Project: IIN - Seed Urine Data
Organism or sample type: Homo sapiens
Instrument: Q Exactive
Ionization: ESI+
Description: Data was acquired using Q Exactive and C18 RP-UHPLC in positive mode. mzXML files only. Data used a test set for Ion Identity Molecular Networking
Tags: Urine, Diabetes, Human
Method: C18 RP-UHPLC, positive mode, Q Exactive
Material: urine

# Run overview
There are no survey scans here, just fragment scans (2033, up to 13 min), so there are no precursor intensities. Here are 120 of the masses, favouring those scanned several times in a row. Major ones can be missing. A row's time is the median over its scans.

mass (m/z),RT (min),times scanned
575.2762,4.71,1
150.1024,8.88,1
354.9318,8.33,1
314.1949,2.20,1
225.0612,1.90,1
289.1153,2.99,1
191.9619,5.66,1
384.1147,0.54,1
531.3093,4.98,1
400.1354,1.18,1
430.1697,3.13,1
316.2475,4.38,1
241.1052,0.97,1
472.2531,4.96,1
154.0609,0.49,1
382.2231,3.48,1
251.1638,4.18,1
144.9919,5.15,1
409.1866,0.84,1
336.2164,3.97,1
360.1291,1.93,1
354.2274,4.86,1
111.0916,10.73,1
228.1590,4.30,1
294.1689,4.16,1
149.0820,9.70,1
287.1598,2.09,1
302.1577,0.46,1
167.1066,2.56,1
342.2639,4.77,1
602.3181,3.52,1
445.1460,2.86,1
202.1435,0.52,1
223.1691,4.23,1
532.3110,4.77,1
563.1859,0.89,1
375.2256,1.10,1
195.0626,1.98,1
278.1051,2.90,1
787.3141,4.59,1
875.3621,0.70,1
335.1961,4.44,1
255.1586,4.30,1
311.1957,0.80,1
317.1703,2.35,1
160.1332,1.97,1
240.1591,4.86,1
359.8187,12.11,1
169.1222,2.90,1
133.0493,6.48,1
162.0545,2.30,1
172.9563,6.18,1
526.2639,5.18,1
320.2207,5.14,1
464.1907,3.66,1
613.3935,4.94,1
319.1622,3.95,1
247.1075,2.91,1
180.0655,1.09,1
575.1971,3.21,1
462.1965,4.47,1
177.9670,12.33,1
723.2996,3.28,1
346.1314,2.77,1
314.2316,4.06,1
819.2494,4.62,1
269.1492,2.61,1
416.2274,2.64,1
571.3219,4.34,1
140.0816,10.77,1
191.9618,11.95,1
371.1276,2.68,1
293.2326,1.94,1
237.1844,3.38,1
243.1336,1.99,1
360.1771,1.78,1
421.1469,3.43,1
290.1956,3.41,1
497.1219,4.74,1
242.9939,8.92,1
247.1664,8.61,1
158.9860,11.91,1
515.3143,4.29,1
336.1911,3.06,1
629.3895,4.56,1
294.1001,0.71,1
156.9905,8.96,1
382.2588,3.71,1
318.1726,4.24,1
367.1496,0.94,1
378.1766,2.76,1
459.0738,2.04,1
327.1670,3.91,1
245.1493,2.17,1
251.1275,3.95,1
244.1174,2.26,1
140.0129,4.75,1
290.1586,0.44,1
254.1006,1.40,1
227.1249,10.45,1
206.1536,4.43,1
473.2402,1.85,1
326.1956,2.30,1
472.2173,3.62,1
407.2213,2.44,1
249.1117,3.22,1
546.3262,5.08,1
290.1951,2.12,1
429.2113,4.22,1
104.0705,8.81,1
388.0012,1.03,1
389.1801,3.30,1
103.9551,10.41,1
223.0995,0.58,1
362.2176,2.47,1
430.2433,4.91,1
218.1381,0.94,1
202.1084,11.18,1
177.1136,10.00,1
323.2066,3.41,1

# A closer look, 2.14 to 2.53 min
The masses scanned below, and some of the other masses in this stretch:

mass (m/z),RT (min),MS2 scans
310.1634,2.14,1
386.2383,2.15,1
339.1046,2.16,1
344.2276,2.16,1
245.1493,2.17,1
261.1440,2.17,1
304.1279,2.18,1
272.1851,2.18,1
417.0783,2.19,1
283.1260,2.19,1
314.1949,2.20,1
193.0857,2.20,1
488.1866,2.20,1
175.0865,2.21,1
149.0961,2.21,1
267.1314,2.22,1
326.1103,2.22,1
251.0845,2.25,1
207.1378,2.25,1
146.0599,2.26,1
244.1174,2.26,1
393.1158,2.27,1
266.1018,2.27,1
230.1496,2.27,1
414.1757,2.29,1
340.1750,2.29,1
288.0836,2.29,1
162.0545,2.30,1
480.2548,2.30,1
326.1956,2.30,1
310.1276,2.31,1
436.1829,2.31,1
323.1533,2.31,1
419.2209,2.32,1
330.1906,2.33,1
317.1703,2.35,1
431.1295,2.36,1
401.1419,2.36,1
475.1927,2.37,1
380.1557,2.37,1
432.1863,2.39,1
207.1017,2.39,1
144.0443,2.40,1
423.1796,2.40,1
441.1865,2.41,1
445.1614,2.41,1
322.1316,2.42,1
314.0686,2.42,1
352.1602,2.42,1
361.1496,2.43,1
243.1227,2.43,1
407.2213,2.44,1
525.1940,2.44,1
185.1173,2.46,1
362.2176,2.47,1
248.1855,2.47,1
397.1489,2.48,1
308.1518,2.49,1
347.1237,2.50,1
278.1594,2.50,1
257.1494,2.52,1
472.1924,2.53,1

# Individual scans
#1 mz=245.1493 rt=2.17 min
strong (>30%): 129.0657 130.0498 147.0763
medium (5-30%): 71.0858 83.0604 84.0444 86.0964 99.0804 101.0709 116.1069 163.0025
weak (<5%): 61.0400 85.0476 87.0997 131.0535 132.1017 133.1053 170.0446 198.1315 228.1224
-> C11H20N2O4, [M+H]+, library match (level 2). SMILES CCCCCC(=O)NC(CCC(N)=O)C(=O)O.
Assigned peaks: 71.0858 = C5H11+; 83.0604 = C4H7N2+; 84.0444 = C4H6NO+; 99.0804 = C6H11O+; 101.0709 = C4H9N2O+; 116.1069 = C6H14NO+; 129.0657 = C5H9N2O2+; 130.0498 = C5H8NO3+; 147.0763 = C5H11N2O3+ (C6H10O lost); 228.1224 = C11H18NO4+ (NH3 lost)

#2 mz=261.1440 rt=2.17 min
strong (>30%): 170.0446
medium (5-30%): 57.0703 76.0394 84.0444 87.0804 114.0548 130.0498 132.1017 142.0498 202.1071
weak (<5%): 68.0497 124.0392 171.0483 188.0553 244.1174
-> Composition C11H21N2O5+; not identified further. Much of the strong signal is not assigned to this ion.

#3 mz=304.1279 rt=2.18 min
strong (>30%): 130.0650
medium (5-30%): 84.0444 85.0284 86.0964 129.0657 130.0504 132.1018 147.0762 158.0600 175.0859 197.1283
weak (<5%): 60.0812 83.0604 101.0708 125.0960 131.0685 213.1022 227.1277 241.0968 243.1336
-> Likely indol-3-ylacetylglutamine, NC(=O)CCC(NC(=O)Cc1c[nH]c2ccccc12)C(=O)O (C15H17N3O4, [M+H]+). Confidence 0.71. Class: Carboxylic acids and derivatives.
Assigned peaks: 83.0604 = C4H7N2+; 84.0444 = C4H6NO+; 85.0284 = C4H5O2+; 86.0964 = C5H12N+; 129.0657 = C5H9N2O2+; 130.0504 = C5H8NO3+; 130.0650 = C9H8N+ indolylmethyl (quinolinium); 147.0762 = C5H11N2O3+; 158.0600 = C10H8NO+; 175.0859 = C10H11N2O+
Possible structures for C15H17N3O4 [M+H]+ (probability): indol-3-ylacetylglutamine, NC(=O)CCC(NC(=O)Cc1c[nH]c2ccccc12)C(=O)O (71%); not listed (29%)

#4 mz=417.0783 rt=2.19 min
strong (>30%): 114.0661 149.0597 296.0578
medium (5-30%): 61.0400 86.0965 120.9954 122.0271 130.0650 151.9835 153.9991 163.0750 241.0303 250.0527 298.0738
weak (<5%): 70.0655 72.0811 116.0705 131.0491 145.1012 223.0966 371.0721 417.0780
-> Fragments with one fitting formula: 130.0650 C9H8N+, 114.0661 C4H8N3O+, 86.0965 C5H12N+. No formula scored well. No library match.

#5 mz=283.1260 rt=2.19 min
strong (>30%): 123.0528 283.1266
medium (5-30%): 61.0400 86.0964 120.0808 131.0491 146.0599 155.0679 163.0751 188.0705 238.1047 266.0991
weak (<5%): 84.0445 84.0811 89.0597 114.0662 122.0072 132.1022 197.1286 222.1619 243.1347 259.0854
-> Likely formula C11H20N2O5 ([M+Na]+, ion C11H20N2NaO5+). Confidence 0.96. Class: Carboxylic acids and derivatives.
Assigned peaks: 84.0445 = C4H6NO+; 84.0811 = C5H10N+; 86.0964 = C5H12N+; 89.0597 = C4H9O2+; 120.0808 = C8H10N+; 123.0528 = C4H8N2NaO+; 131.0491 = C9H7O+; 132.1022 = C6H14NO2+; 146.0599 = C9H8NO+; 155.0679 = C6H12NaO3+; 163.0751 = C10H11O2+; 188.0705 = C11H10NO2+; 197.1286 = C10H17N2O2+ (CH3NaO3 lost); 238.1047 = C10H17NNaO4+ (CH3NO lost); 243.1347 = C11H19N2O4+ (HNaO lost); 266.0991 = C11H17NNaO5+ (NH3 lost); 283.1266 = precursor
Possible structures for C11H20N2O5 [M+Na]+ (probability): NC(=O)CCC(NC(=O)CCCCCO)C(=O)O (in silico) (9%); 5-amino-2-[(2-butoxyacetyl)amino]-5-oxopentanoic acid, CCCCOCC(=O)NC(CCC(N)=O)C(=O)O (4%); not listed (87%)

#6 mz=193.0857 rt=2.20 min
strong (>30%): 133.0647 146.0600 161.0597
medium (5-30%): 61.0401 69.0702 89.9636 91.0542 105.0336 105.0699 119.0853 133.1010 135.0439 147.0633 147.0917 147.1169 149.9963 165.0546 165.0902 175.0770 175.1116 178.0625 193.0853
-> Likely formula C11H12O3 ([M+H]+, ion C11H13O3+). Confidence 0.83.
Assigned peaks: 69.0702 = C5H9+; 91.0542 = C7H7+; 105.0336 = C7H5O+ (C4H8O2 lost); 105.0699 = C8H9+ (C3H4O3 lost); 119.0853 = C9H11+ (C2H2O3 lost); 133.0647 = C9H9O+ (C2H4O2 lost); 135.0439 = C8H7O2+ (C3H6O lost); 161.0597 = C10H9O2+ (CH4O lost); 165.0546 = C9H9O3+ (C2H4 lost); 165.0902 = C10H13O2+ (CO lost); 193.0853 = precursor

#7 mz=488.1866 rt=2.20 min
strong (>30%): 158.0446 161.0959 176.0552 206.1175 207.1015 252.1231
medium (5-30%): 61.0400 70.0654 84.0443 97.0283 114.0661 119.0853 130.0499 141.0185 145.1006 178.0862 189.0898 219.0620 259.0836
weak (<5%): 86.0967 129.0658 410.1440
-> Formula candidates: C20H30N3O11+ 0.55. If C20H30N3O11+: fragment formulas: 410.1440 C19H24NO9+, 252.1231 C13H18NO4+, 219.0620 C7H11N2O6+, 207.1015 C12H15O3+, 206.1175 C12H16NO2+, 178.0862 C10H12NO2+, 176.0552 C6H10NO5+, 161.0959 C11H13O+, 158.0446 C6H8NO4+, 145.1006 C11H13+, 141.0185 C6H5O4+, 130.0499 C5H8NO3+, 129.0658 C5H9N2O2+, 119.0853 C9H11+, 114.0661 C4H8N3O+, 97.0283 C5H5O2+, 86.0967 C5H12N+, 84.0443 C4H6NO+, 70.0654 C4H8N+. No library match.

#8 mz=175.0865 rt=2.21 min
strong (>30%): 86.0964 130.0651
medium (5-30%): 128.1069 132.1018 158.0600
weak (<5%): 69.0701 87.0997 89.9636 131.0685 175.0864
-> [M+H]+ of C10H10N2O; best candidate, uncertain: indole-3-acetamide, NC(=O)Cc1c[nH]c2ccccc12. Confidence 0.65. Class: Indoles and derivatives.
Assigned peaks: 130.0651 = C9H8N+ (CH3NO lost); 158.0600 = C10H8NO+ (NH3 lost); 175.0864 = precursor
Possible structures for C10H10N2O [M+H]+ (probability): indole-3-acetamide, NC(=O)Cc1c[nH]c2ccccc12 (65%); N-(1H-indol-3-ylmethyl)formamide, O=CNCc1c[nH]c2ccccc12 (6%); not listed (29%)

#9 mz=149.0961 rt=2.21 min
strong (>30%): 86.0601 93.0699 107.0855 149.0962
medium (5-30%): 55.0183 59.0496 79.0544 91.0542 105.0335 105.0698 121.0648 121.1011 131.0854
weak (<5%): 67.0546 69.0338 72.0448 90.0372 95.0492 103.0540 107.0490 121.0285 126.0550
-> Composition C10H13O+; not identified further. Confidence 1.00.
Assigned peaks: 55.0183 = C3H3O+ (C7H10 lost); 59.0496 = C3H7O+ (C7H6 lost); 67.0546 = C5H7+ (C5H6O lost); 69.0338 = C4H5O+ (C6H8 lost); 79.0544 = C6H7+ (C4H6O lost); 91.0542 = C7H7+ (C3H6O lost); 93.0699 = C7H9+ (C3H4O lost); 95.0492 = C6H7O+ (C4H6 lost); 103.0540 = C8H7+ (C2H6O lost); 105.0335 = C7H5O+ (C3H8 lost); 105.0698 = C8H9+ (C2H4O lost); 107.0490 = C7H7O+ (C3H6 lost); 107.0855 = C8H11+ (C2H2O lost); 121.0648 = C8H9O+ (C2H4 lost); 121.1011 = C9H13+ (CO lost); 131.0854 = C10H11+ (H2O lost); 149.0962 = precursor

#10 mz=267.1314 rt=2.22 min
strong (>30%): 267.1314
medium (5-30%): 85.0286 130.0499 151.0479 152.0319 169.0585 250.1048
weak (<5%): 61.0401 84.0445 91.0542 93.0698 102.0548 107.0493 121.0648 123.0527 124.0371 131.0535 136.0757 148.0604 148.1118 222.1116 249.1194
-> Appears at about the same time as scan 1, and the two masses fit one molecule, C11H20N2O4, as [M+H]+ there and [M+Na]+ here. From this scan alone: Likely hexanoylglutamine, CCCCCC(=O)NC(CCC(N)=O)C(=O)O or a close isomer (C11H20N2O4, [M+Na]+). Confidence 0.87. Class: Carboxylic acids and derivatives.
Assigned peaks: 84.0445 = C4H6NO+; 85.0286 = C4H5O2+; 91.0542 = C7H7+; 93.0698 = C7H9+; 102.0548 = C4H8NO2+; 107.0493 = C7H7O+; 121.0648 = C8H9O+; 123.0527 = C4H8N2NaO+; 124.0371 = C4H7NNaO2+; 130.0499 = C5H8NO3+; 136.0757 = C8H10NO+; 148.0604 = C5H10NO4+; 148.1118 = C10H14N+; 151.0479 = C5H8N2NaO2+; 152.0319 = C5H7NNaO3+; 169.0585 = C5H10N2NaO3+ (C6H10O lost); 250.1048 = C11H17NNaO4+ (NH3 lost); 267.1314 = precursor
Possible structures for C11H20N2O4 [M+Na]+ (probability): hexanoylglutamine, CCCCCC(=O)NC(CCC(N)=O)C(=O)O (35%); isocaproylglutamine, CC(C)CCC(=O)NC(CCC(N)=O)C(=O)O (7%); not listed (58%)

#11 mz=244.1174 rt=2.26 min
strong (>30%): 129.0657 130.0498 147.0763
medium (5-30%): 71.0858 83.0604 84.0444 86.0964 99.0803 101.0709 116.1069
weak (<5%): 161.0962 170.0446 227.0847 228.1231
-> Ion formula probably C11H18NO5+. This ion alone may not settle the call. Confidence 0.81.
Assigned peaks: 71.0858 = C5H11+; 84.0444 = C4H6NO+; 86.0964 = C5H12N+; 99.0803 = C6H11O+; 116.1069 = C6H14NO+; 130.0498 = C5H8NO3+

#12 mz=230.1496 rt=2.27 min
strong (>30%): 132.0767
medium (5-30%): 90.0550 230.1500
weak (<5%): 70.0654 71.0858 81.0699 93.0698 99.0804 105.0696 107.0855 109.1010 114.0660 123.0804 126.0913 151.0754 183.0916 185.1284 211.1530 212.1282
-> Likely formula C10H19N3O3 ([M+H]+, ion C10H20N3O3+). Confidence 0.95.
Assigned peaks: 90.0550 = C3H8NO2+; 123.0804 = C8H11O+; 132.0767 = C4H10N3O2+ (C6H10O lost); 151.0754 = C9H11O2+; 230.1500 = precursor

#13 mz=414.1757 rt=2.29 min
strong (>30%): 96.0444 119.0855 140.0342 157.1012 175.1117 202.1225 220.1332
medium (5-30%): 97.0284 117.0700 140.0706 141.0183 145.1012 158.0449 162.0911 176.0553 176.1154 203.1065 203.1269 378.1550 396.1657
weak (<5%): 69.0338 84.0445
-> Composition C19H28NO9+; not identified further. Confidence 0.90.
Assigned peaks: 69.0338 = C4H5O+; 97.0284 = C5H5O2+; 117.0700 = C9H9+; 119.0855 = C9H11+; 141.0183 = C6H5O4+; 145.1012 = C11H13+; 157.1012 = C12H13+; 158.0449 = C6H8NO4+; 162.0911 = C10H12NO+; 175.1117 = C12H15O+; 176.0553 = C6H10NO5+; 202.1225 = C13H16NO+; 203.1065 = C13H15O2+; 220.1332 = C13H18NO2+; 378.1550 = C19H24NO7+ (2 H2O lost); 396.1657 = C19H26NO8+ (H2O lost)

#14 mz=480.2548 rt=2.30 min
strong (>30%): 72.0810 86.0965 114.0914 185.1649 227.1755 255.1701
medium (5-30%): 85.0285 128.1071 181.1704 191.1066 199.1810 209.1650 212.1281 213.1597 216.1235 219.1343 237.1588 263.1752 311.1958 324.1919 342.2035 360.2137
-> Likely formula C20H37N3O10 ([M+H]+, ion C20H38N3O10+). Confidence 0.93.
Assigned peaks: 72.0810 = C4H10N+; 85.0285 = C4H5O2+; 86.0965 = C5H12N+; 114.0914 = C6H12NO+; 128.1071 = C7H14NO+; 181.1704 = C11H21N2+; 185.1649 = C10H21N2O+; 191.1066 = C12H15O2+; 199.1810 = C11H23N2O+; 209.1650 = C12H21N2O+; 212.1281 = C11H18NO3+; 213.1597 = C11H21N2O2+; 216.1235 = C10H18NO4+; 219.1343 = C9H19N2O4+; 227.1755 = C12H23N2O2+; 237.1588 = C13H21N2O2+; 255.1701 = C13H23N2O3+; 263.1752 = C15H23N2O2+; 311.1958 = C16H27N2O4+; 360.2137 = C16H30N3O6+

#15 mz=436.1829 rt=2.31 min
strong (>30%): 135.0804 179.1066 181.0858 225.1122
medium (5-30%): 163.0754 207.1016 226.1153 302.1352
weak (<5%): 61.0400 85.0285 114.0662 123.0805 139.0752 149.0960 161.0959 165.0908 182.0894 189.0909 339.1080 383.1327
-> Fragments with one fitting formula: 135.0804 C9H11O+. No formula scored well. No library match.

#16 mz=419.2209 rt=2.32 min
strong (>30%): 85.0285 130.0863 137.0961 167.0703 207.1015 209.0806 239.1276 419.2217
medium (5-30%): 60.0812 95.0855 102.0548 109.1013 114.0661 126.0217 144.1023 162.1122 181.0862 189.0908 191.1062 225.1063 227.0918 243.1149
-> Fragments with one fitting formula: 144.1023 C7H14NO2+, 137.0961 C9H13O+, 130.0863 C6H12NO2+, 114.0661 C4H8N3O+, 109.1013 C8H13+, 102.0548 C4H8NO2+, 95.0855 C7H11+, 85.0285 C4H5O2+, 60.0812 C3H10N+. Possible markers: 85.0285 (the acylcarnitine marker). Formula candidates: C19H35N2O6S+ 0.12. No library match.

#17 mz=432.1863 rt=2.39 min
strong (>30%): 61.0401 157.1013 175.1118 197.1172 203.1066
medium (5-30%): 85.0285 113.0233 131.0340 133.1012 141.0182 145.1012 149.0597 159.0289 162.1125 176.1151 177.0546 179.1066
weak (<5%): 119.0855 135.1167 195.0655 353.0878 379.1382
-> Likely formula C19H26O10 ([M+NH4]+, ion C19H30NO10+). Confidence 0.93.
Assigned peaks: 85.0285 = C4H5O2+; 113.0233 = C5H5O3+; 131.0340 = C5H7O4+; 133.1012 = C10H13+; 135.1167 = C10H15+; 141.0182 = C6H5O4+; 145.1012 = C11H13+; 149.0597 = C9H9O2+; 157.1013 = C12H13+; 159.0289 = C6H7O5+; 162.1125 = C7H16NO3+; 175.1118 = C12H15O+; 177.0546 = C10H9O3+; 179.1066 = C11H15O2+; 195.0655 = C10H11O4+; 197.1172 = C11H17O3+; 203.1066 = C13H15O2+; 379.1382 = C19H23O8+ (2 H2O + NH3 lost)

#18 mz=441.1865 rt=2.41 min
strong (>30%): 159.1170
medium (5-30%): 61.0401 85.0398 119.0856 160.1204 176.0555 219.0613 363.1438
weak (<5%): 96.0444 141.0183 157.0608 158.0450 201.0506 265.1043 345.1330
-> Formula candidates: C20H29N2O9+ 0.66. If right, neutral C20H28N2O9, [M+H]+. If C20H29N2O9+: fragment formulas: 363.1438 C19H23O7+, 219.0613 C7H11N2O6+, 176.0555 C6H10NO5+, 159.1170 C12H15+, 158.0450 C6H8NO4+, 157.0608 C6H9N2O3+, 141.0183 C6H5O4+, 119.0856 C9H11+, 85.0398 C3H5N2O+. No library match.

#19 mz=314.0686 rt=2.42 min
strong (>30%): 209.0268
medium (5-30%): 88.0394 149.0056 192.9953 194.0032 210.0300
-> Likely formula C13H15NO6S ([M+H]+, ion C13H16NO6S+). Confidence 0.91.
Assigned peaks: 88.0394 = C3H6NO2+; 149.0056 = C8H5OS+; 192.9953 = C9H5O3S+; 209.0268 = C10H9O3S+

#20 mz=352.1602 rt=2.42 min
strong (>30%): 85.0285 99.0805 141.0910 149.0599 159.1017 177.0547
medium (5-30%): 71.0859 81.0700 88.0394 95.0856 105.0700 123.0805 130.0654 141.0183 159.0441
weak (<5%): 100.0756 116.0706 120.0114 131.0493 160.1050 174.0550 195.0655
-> Likely formula C14H22O9 ([M+NH4]+, ion C14H26NO9+). Confidence 0.94.
Assigned peaks: 71.0859 = C5H11+; 81.0700 = C6H9+; 85.0285 = C4H5O2+; 95.0856 = C7H11+; 99.0805 = C6H11O+; 105.0700 = C8H9+; 123.0805 = C8H11O+; 141.0183 = C6H5O4+; 141.0910 = C8H13O2+; 149.0599 = C9H9O2+; 159.0441 = C10H7O2+; 159.1017 = C8H15O3+; 177.0547 = C10H9O3+

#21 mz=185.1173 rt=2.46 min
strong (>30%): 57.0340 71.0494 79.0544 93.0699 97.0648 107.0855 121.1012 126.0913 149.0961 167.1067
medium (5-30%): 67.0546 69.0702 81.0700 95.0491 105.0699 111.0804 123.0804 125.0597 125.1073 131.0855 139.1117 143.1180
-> Composition C10H17O3+; not identified further. Confidence 0.99.
Assigned peaks: 57.0340 = C3H5O+; 67.0546 = C5H7+; 69.0702 = C5H9+; 71.0494 = C4H7O+; 79.0544 = C6H7+; 81.0700 = C6H9+; 93.0699 = C7H9+ (C3H8O3 lost); 95.0491 = C6H7O+ (C4H10O2 lost); 97.0648 = C6H9O+ (C4H8O2 lost); 105.0699 = C8H9+; 107.0855 = C8H11+ (C2H6O3 lost); 111.0804 = C7H11O+ (C3H6O2 lost); 121.1012 = C9H13+ (CH2O2 + H2O lost); 123.0804 = C8H11O+ (C2H6O2 lost); 125.0597 = C7H9O2+ (C3H8O lost); 131.0855 = C10H11+ (3 H2O lost); 139.1117 = C9H15O+ (CH2O2 lost); 149.0961 = C10H13O+ (2 H2O lost); 167.1067 = C10H15O2+ (H2O lost)

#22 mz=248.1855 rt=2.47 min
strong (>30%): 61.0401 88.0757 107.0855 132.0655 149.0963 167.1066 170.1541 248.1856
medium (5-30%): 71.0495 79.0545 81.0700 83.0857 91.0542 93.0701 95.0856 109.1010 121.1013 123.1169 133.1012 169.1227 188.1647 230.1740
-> Ion formula probably C12H26NO4+. Confidence 0.73.
Assigned peaks: 71.0495 = C4H7O+; 79.0545 = C6H7+; 81.0700 = C6H9+; 83.0857 = C6H11+; 88.0757 = C4H10NO+; 91.0542 = C7H7+; 93.0701 = C7H9+; 95.0856 = C7H11+; 107.0855 = C8H11+; 109.1010 = C8H13+; 121.1013 = C9H13+; 123.1169 = C9H15+; 132.0655 = C5H10NO3+; 133.1012 = C10H13+; 149.0963 = C10H13O+; 167.1066 = C10H15O2+; 169.1227 = C10H17O2+; 170.1541 = C10H20NO+ (C2H6O3 lost); 188.1647 = C10H22NO2+ (C2H4O2 lost); 230.1740 = C12H24NO3+ (H2O lost); 248.1856 = precursor

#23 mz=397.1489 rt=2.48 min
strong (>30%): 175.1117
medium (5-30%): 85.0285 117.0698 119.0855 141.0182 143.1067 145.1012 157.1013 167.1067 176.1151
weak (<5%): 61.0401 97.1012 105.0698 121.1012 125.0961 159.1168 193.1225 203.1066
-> Composition C19H25O9+; not identified further. Confidence 0.91.
Assigned peaks: 85.0285 = C4H5O2+; 117.0698 = C9H9+; 119.0855 = C9H11+; 141.0182 = C6H5O4+; 143.1067 = C8H15O2+; 145.1012 = C11H13+; 157.1013 = C12H13+; 167.1067 = C10H15O2+; 175.1117 = C12H15O+

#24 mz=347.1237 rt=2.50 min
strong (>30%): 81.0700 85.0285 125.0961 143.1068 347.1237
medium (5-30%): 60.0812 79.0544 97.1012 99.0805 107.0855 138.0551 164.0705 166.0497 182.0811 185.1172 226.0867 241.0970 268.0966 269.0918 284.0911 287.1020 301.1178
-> Best formula C17H18N2O6 as [M+H]+; not identified further.
Assigned peaks: 60.0812 = C3H10N+; 79.0544 = C6H7+; 81.0700 = C6H9+; 85.0285 = C4H5O2+; 97.1012 = C7H13+; 99.0805 = C6H11O+; 107.0855 = C8H11+; 125.0961 = C8H13O+; 138.0551 = C7H8NO2+; 164.0705 = C9H10NO2+; 166.0497 = C8H8NO3+; 182.0811 = C9H12NO3+; 226.0867 = C14H12NO2+; 241.0970 = C14H13N2O2+; 268.0966 = C16H14NO3+ (CH5NO3 lost); 269.0918 = C15H13N2O3+ (C2H6O3 lost); 284.0911 = C16H14NO4+ (CH5NO2 lost); 287.1020 = C15H15N2O4+ (C2H4O2 lost); 301.1178 = C16H17N2O4+ (CH2O2 lost); 347.1237 = precursor

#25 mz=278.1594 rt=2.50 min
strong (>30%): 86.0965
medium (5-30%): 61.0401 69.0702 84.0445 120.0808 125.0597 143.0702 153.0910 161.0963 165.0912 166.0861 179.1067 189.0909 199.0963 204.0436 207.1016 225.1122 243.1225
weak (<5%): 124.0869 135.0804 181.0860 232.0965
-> Composition C12H24NO6+; not identified further. Confidence 0.99.
Assigned peaks: 69.0702 = C5H9+; 125.0597 = C7H9O2+; 135.0804 = C9H11O+; 143.0702 = C7H11O3+; 153.0910 = C9H13O2+; 161.0963 = C11H13O+; 165.0912 = C10H13O2+; 166.0861 = C9H12NO2+; 179.1067 = C11H15O2+; 181.0860 = C10H13O3+; 189.0909 = C12H13O2+; 199.0963 = C10H15O4+; 207.1016 = C12H15O3+; 225.1122 = C12H17O4+ (2 H2O + NH3 lost); 243.1225 = C12H19O5+ (H2O + NH3 lost)

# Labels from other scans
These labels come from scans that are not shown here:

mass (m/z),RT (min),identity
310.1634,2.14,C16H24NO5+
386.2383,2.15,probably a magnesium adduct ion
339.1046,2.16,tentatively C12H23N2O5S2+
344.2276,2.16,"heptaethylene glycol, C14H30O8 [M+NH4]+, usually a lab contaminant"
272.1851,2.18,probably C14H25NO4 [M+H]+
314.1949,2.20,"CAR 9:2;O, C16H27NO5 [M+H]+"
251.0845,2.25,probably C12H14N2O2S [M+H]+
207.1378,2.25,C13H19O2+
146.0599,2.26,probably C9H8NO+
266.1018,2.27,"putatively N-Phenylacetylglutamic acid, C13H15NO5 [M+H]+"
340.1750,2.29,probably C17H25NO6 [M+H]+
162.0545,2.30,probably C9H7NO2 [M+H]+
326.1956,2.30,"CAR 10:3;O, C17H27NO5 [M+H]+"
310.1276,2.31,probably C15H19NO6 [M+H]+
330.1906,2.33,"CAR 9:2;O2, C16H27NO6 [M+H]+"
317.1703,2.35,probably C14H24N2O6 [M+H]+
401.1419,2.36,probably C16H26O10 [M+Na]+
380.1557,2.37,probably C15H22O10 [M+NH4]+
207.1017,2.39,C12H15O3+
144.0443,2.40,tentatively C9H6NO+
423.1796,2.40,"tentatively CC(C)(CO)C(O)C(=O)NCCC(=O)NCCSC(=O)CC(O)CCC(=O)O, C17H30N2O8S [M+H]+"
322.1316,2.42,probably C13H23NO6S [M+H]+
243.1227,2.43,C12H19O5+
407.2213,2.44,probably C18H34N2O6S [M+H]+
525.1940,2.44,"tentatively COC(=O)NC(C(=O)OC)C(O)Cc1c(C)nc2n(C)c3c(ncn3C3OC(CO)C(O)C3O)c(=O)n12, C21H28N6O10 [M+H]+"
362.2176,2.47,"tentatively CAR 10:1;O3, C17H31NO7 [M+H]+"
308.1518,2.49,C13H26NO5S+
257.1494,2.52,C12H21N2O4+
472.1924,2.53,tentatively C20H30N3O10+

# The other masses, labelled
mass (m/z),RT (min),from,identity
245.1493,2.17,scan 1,"putatively CCCCCC(=O)NC(CCC(N)=O)C(=O)O, C11H20N2O4 [M+H]+"
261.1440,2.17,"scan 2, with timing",probably [M+H]+ of the molecule that gives 283.1260 (C11H20N2O5)
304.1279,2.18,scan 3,"likely indol-3-ylacetylglutamine, C15H17N3O4 [M+H]+"
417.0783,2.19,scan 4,unassigned
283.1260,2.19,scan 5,probably C11H20N2O5 [M+Na]+
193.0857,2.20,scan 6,probably C11H12O3 [M+H]+
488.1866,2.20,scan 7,unassigned
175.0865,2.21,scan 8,"tentatively indole-3-acetamide, C10H10N2O [M+H]+"
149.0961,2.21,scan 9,C10H13O+
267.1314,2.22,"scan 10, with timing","likely hexanoylglutamine or an isomer, C11H20N2O4 [M+Na]+, though it may just be [M+Na]+ of the molecule that gives 245.1493 (putatively CCCCCC(=O)NC(CCC(N)=O)C(=O)O)"
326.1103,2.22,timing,probably [M+Na]+ of the molecule that gives 304.1279 (likely indol-3-ylacetylglutamine)
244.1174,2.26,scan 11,tentatively C11H18NO5+
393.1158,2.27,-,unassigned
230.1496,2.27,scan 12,probably C10H19N3O3 [M+H]+
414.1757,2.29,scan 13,C19H28NO9+
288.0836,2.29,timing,probably [M+Na]+ of the molecule that gives 266.1018 (putatively N-Phenylacetylglutamic acid)
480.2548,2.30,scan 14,probably C20H37N3O10 [M+H]+
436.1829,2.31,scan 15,unassigned
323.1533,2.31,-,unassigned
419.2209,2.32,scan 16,unassigned
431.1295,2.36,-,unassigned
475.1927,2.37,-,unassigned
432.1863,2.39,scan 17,probably C19H26O10 [M+NH4]+
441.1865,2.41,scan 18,unassigned
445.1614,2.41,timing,probably [M+Na]+ of the molecule that gives 423.1796 (C17H30N2O8S)
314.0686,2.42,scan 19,probably C13H15NO6S [M+H]+
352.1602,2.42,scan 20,probably C14H22O9 [M+NH4]+
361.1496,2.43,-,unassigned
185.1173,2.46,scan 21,C10H17O3+
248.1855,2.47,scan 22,tentatively C12H26NO4+
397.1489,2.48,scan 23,C19H25O9+
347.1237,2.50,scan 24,probably C17H18N2O6 [M+H]+
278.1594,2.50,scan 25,C12H24NO6+

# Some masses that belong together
- At 2.18 min, 2 masses probably come from one molecule, likely indol-3-ylacetylglutamine (C15H17N3O4): 304.1279 [M+H]+ and 326.1103 [M+Na]+.
- At 2.19 min, 2 masses probably come from one molecule, C11H20N2O5: 283.1260 [M+Na]+ and 261.1440 [M+H]+.
- At 2.27 min, 2 masses probably come from one molecule, putatively N-Phenylacetylglutamic acid (C13H15NO5): 266.1018 [M+H]+ and 288.0836 [M+Na]+.
- At 2.40 min, 2 masses probably come from one molecule, tentatively CC(C)(CO)C(O)C(=O)NCCC(=O)NCCSC(=O)CC(O)CCC(=O)O (C17H30N2O8S): 423.1796 [M+H]+ and 445.1614 [M+Na]+.